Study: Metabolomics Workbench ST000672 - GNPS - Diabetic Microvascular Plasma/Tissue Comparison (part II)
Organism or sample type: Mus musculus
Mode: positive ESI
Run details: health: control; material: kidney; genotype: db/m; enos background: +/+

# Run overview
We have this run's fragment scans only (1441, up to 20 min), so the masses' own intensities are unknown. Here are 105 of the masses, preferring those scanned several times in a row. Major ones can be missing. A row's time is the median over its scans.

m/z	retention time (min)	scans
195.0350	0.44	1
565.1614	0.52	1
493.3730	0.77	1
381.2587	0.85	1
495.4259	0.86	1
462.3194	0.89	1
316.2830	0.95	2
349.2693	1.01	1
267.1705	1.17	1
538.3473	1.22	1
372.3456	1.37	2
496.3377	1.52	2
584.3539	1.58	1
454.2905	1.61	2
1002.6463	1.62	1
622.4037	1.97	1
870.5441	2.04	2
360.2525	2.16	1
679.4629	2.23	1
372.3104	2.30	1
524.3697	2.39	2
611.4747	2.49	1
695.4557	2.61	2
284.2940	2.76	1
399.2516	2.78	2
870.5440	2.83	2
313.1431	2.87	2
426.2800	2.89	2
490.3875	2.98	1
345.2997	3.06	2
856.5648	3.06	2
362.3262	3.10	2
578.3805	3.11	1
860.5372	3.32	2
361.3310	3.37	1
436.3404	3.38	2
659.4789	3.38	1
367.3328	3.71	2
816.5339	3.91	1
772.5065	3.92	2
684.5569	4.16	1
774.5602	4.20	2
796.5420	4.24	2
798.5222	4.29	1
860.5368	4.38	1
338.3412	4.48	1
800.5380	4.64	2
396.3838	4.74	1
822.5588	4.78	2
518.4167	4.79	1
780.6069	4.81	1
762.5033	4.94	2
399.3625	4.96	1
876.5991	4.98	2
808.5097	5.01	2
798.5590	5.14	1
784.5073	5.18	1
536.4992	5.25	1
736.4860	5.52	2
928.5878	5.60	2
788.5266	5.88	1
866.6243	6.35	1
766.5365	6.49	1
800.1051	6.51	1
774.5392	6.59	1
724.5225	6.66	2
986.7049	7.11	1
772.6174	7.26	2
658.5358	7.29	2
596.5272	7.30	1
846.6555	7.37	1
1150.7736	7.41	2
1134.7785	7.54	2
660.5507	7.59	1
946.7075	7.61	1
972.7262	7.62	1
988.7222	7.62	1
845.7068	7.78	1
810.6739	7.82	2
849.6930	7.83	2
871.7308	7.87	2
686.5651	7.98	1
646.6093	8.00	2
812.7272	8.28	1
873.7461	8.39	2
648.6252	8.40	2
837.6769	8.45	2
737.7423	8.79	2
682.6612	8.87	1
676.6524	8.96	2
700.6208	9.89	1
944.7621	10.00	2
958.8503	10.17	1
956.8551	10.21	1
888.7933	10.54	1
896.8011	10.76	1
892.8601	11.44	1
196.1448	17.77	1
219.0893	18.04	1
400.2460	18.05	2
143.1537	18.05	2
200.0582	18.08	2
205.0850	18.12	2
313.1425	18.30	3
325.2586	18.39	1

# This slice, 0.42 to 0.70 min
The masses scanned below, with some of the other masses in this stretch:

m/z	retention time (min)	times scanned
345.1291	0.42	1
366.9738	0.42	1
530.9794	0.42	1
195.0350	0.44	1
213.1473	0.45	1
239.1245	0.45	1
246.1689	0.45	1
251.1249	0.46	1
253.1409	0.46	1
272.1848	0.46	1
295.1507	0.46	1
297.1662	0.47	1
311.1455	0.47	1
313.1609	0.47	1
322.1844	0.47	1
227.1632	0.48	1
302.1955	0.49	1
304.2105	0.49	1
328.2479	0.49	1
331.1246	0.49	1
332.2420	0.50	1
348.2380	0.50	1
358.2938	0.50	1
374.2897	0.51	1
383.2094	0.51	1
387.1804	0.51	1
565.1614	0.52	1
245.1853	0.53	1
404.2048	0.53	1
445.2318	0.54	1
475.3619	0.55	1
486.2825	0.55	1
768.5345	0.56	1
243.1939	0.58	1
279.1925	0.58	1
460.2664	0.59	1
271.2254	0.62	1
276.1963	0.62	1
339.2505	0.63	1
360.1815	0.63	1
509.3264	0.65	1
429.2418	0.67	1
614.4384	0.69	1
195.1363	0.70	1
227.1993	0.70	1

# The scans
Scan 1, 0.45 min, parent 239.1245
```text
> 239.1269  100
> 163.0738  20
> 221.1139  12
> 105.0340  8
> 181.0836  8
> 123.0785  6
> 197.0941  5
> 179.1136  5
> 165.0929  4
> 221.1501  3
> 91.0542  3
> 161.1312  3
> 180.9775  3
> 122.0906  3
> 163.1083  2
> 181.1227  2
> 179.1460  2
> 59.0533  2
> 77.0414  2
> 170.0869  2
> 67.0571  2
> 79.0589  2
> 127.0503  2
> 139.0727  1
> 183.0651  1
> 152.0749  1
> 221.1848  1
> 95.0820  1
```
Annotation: Ion formula C13H19O4+; adduct and structure open. A better scan would help confirm this.

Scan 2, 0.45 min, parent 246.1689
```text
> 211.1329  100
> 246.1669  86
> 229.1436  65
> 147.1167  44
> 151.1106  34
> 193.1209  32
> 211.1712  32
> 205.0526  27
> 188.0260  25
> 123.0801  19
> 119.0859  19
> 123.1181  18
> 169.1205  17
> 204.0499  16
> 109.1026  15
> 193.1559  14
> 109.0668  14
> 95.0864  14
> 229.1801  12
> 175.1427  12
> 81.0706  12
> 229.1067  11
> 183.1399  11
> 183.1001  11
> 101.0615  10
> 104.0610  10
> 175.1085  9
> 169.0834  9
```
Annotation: Precursor loses NH3 to 229.1436, H2O + NH3 to 211.1329. Candidate ion formulas, none certain: C12H24NO4+ 0.71. Assuming C12H24NO4+: fragments: 229.1436 C12H21O4+, 211.1329 C12H19O3+, 193.1209 C12H17O2+, 183.1001 C10H15O3+, 169.1205 C10H17O2+, 151.1106 C10H15O+, 147.1167 C11H15+, 123.1181 C9H15+, 123.0801 C8H11O+, 119.0859 C9H11+, 95.0864 C7H11+, 81.0706 C6H9+. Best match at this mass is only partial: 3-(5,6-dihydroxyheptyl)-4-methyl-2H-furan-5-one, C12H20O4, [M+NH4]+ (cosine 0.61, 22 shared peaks).

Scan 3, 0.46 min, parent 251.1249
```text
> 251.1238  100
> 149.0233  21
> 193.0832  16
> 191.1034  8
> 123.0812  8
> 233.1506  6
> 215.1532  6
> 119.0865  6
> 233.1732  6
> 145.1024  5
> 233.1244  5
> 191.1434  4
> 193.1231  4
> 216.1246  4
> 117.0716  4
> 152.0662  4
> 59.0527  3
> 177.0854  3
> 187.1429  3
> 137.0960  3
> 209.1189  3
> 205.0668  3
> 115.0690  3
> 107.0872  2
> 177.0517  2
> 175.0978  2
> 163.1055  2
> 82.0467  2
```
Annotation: Best ion formula, uncertain: C12H20NaO4+. A better scan would help confirm this.

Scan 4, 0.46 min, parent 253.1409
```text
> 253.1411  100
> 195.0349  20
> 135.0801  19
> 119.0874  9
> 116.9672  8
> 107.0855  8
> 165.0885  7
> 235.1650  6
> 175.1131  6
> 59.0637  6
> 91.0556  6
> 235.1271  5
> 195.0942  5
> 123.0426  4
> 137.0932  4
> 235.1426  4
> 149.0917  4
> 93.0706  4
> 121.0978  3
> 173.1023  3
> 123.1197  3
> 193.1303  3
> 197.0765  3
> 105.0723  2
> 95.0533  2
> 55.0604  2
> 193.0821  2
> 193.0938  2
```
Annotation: Best ion formula, uncertain: C14H21O4+.

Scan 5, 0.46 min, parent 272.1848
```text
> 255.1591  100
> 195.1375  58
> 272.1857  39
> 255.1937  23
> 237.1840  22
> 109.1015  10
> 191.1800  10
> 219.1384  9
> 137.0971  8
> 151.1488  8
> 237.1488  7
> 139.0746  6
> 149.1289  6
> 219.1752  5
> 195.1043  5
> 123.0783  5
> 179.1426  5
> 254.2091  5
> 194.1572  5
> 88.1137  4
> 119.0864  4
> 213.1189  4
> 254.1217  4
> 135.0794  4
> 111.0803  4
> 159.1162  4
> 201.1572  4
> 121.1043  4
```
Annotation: Best ion formula, uncertain: C14H26NO4+.
Annotated peaks: 109.1015 = C8H13+; 111.0803 = C7H11O+; 119.0864 = C9H11+; 135.0794 = C9H11O+; 137.0971 = C9H13O+; 139.0746 = C8H11O2+; 151.1488 = C11H19+; 159.1162 = C12H15+; 179.1426 = C12H19O+; 195.1375 = C12H19O2+; 219.1384 = C14H19O2+; 237.1488 = C14H21O3+; 255.1591 = C14H23O4+; 272.1857 = C14H26NO4+ (precursor)

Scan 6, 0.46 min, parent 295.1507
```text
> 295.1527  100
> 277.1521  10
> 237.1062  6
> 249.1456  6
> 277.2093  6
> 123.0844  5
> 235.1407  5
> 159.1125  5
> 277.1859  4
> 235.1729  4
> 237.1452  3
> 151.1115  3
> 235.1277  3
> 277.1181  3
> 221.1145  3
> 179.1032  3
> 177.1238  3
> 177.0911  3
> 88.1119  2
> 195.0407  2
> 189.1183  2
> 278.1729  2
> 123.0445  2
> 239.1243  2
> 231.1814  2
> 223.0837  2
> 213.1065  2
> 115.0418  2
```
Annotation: Precursor loses CH2O2 to 249.1456. By mass alone: 88.1119 C5H14N+. Formula: undetermined. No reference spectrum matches.

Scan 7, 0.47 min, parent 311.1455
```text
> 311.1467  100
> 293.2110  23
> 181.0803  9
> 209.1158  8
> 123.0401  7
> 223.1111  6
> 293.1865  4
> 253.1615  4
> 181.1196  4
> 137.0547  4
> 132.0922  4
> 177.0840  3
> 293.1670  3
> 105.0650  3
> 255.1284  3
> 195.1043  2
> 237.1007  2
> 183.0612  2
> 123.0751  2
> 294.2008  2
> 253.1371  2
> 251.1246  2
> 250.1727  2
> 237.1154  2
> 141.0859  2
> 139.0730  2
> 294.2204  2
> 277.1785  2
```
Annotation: Best ion formula, uncertain: C14H24NaO6+. The call may need more than this one scan.

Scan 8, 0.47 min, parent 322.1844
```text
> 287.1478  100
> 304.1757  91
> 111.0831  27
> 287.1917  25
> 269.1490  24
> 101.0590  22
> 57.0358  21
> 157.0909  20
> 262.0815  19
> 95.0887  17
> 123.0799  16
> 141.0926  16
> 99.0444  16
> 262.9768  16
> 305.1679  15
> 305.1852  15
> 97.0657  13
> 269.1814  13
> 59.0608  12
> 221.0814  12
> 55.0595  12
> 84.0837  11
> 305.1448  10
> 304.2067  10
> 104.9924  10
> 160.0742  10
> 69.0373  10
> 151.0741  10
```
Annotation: Precursor loses H2O to 304.1757, H2O + NH3 to 287.1478. Candidate ion formulas, none certain: C14H28NO7+ 0.83; C15H24N5O3+ 0.16. The first would be C14H27NO7 as [M+H]+. Assuming C14H28NO7+: fragments: 304.1757 C14H26NO6+, 287.1478 C14H23O6+, 160.0742 C10H10NO+, 151.0741 C9H11O2+, 123.0799 C8H11O+, 101.0590 C5H9O2+, 99.0444 C5H7O2+, 97.0657 C6H9O+. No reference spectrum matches.

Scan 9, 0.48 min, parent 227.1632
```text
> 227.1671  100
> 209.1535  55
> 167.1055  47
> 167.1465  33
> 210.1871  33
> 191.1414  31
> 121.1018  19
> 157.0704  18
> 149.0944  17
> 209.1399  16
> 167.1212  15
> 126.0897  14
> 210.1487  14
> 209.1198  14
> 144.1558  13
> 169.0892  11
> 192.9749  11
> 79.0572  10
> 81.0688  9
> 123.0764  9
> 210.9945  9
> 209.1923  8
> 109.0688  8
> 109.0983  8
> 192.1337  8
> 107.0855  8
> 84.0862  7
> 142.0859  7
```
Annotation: Precursor loses H2O to 209.1535. By mass alone: 121.1018 C9H13+, 107.0855 C8H11+. Formula: undetermined. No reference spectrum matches.

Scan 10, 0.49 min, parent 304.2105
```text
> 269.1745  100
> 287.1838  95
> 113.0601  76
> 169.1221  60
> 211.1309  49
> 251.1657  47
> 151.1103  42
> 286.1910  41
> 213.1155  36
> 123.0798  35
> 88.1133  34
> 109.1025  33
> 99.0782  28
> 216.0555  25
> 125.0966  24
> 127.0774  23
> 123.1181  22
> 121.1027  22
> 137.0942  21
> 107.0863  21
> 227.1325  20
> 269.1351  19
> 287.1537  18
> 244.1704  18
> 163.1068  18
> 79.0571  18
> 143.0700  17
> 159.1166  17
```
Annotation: Best ion formula, uncertain: C15H30NO5+.
Annotated peaks: 88.1133 = C5H14N+; 107.0863 = C8H11+; 109.1025 = C8H13+; 113.0601 = C6H9O2+; 123.0798 = C8H11O+; 123.1181 = C9H15+; 125.0966 = C8H13O+; 143.0700 = C7H11O3+; 151.1103 = C10H15O+; 159.1166 = C12H15+; 169.1221 = C10H17O2+; 211.1309 = C12H19O3+; 251.1657 = C15H23O3+; 269.1745 = C15H25O4+; 287.1838 = C15H27O5+

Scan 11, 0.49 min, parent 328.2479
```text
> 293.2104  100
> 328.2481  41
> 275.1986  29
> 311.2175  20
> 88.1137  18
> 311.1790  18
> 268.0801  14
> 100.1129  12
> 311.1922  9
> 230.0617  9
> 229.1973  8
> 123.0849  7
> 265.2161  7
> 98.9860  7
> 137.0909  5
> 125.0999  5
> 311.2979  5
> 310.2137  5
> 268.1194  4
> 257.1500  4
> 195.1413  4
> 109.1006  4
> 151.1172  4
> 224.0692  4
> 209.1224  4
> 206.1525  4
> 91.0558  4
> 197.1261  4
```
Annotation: Best ion formula, uncertain: C18H34NO4+.
Annotated peaks: 100.1129 = C6H14N+; 109.1006 = C8H13+; 265.2161 = C17H29O2+; 275.1986 = C18H27O2+; 293.2104 = C18H29O3+; 328.2481 = C18H34NO4+ (precursor)

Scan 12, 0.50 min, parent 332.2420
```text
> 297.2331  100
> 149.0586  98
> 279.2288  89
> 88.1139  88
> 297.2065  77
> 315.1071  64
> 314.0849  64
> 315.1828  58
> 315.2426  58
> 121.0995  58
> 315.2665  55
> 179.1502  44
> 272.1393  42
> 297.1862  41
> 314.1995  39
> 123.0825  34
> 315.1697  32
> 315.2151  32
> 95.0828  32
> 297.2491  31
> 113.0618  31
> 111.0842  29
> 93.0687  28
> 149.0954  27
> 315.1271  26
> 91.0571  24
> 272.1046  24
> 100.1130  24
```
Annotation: Precursor loses H2O + NH3 to 297.2065. By mass alone: 100.1130 C6H14N+. Formula: undetermined. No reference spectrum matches.

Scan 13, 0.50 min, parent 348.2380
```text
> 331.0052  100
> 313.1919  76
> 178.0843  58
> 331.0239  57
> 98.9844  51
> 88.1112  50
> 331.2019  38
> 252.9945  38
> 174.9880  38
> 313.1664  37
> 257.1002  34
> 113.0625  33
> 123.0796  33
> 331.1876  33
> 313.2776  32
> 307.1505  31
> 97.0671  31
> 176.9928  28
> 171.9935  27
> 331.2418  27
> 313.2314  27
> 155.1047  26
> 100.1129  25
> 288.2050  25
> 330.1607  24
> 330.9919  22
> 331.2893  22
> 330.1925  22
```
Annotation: By mass alone: 100.1129 C6H14N+, 88.1112 C5H14N+. Formula: undetermined. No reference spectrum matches.

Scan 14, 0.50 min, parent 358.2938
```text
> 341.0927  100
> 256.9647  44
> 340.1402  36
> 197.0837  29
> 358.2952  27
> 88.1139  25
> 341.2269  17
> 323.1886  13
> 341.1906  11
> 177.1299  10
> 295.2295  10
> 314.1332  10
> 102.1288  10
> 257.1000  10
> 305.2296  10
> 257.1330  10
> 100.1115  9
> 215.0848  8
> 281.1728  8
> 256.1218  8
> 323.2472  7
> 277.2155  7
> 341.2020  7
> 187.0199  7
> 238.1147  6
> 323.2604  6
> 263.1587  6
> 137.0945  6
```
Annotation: By mass alone: 102.1288 C6H16N+, 100.1115 C6H14N+. Formula: undetermined. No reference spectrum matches.

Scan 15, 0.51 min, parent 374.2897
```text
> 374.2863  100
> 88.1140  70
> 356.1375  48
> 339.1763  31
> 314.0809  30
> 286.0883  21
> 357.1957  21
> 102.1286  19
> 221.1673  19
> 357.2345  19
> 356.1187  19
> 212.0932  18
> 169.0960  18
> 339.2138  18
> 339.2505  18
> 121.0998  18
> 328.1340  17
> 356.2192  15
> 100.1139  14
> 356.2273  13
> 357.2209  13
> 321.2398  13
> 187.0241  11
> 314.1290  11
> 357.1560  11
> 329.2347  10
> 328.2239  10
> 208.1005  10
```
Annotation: Precursor loses C2H7N to 329.2347. By mass alone: 102.1286 C6H16N+. Formula: undetermined. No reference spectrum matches.

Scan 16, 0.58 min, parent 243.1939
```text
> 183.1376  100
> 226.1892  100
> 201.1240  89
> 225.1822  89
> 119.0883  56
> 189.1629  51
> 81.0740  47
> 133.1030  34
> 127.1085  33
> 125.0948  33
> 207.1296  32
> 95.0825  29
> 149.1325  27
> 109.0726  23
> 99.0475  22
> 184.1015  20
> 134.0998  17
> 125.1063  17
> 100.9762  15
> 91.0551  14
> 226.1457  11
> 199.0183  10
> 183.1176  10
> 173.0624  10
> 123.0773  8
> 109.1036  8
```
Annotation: Precursor loses 3 H2O to 189.1629. Formula: undetermined. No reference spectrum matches.

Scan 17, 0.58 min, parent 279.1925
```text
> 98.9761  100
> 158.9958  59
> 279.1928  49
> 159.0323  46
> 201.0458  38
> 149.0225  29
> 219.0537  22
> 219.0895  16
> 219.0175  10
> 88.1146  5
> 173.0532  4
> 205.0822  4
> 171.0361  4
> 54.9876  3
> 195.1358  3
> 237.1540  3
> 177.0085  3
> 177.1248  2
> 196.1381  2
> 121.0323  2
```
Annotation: Best ion formula, uncertain: C15H28NaO3+. Another ion of the same compound would help confirm this. Much of the strong signal is not assigned to this ion.

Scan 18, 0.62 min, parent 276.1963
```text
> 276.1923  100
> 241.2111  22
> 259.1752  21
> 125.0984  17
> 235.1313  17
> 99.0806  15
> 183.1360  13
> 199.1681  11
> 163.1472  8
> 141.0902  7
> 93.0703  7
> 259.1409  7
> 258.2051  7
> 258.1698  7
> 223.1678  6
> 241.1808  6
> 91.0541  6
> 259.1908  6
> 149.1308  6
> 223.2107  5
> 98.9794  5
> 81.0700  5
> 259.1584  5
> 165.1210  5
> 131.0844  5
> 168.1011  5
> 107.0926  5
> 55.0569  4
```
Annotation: By mass alone: 93.0703 C7H9+, 91.0541 C7H7+, 81.0700 C6H9+. Commonly read as 91.0541 (benzyl or tropylium), though other structures fit. Formula: undetermined. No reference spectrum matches.

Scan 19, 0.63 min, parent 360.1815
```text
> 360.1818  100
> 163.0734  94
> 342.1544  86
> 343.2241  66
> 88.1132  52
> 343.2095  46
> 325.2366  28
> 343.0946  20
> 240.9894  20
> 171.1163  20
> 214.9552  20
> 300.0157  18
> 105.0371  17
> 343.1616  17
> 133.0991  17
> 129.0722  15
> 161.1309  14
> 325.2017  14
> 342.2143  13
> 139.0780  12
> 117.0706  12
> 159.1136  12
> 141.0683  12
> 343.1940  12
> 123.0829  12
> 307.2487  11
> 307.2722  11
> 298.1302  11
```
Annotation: By mass alone: 117.0706 C9H9+, 88.1132 C5H14N+. Formula: undetermined. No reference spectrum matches.

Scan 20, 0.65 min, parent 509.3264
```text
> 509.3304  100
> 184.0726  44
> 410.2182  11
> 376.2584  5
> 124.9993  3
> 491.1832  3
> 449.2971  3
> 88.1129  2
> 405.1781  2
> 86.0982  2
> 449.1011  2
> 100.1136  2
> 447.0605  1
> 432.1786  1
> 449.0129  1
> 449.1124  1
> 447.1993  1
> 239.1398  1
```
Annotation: Best ion formula, uncertain: C24H50N2O7P+. A better scan would help confirm this.
Annotated peaks: 88.1129 = C5H14N+; 376.2584 = C19H39NO4P+; 509.3304 = C24H50N2O7P+ (precursor)

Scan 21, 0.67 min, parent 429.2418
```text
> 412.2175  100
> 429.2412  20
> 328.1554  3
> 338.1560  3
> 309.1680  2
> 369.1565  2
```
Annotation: Precursor loses NH3 to 412.2175. Formula: undetermined. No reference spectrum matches.

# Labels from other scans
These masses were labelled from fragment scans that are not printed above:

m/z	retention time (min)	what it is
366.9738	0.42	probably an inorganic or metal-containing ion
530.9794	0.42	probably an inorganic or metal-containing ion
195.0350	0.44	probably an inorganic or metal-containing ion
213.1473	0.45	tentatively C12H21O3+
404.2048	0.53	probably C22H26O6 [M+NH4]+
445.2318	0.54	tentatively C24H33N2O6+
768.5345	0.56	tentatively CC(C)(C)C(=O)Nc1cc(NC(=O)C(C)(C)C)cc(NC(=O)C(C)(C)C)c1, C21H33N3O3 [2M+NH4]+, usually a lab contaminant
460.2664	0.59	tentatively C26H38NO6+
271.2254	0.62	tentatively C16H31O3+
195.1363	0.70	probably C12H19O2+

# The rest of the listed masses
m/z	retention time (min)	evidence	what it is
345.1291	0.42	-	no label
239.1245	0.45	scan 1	probably C13H19O4+
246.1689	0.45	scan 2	no label
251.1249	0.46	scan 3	tentatively C12H20NaO4+
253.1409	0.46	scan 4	tentatively C14H21O4+
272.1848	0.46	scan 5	tentatively C14H26NO4+
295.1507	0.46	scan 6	no label
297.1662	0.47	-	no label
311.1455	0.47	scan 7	tentatively C14H24NaO6+
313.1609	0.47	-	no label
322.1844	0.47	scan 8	no label
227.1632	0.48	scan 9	no label
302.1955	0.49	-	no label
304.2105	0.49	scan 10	tentatively C15H30NO5+
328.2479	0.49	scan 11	tentatively C18H34NO4+
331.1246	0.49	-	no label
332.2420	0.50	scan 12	no label
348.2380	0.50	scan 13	no label
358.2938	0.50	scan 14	no label
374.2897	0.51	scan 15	no label
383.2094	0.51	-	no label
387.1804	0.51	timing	probably [M+H]+ of the molecule that gives 404.2048 (C22H26O6)
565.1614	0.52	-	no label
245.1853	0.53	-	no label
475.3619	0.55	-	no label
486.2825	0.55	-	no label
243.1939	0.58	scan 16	no label
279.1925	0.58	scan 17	tentatively C15H28NaO3+ (the spectrum may be mixed)
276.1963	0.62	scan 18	no label
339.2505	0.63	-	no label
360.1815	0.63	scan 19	no label
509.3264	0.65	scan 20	tentatively C24H50N2O7P+
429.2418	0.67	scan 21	no label
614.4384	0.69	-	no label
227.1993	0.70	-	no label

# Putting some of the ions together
- At 0.53 min, 2 masses probably come from one molecule, C22H26O6: 404.2048 [M+NH4]+ and 387.1804 [M+H]+.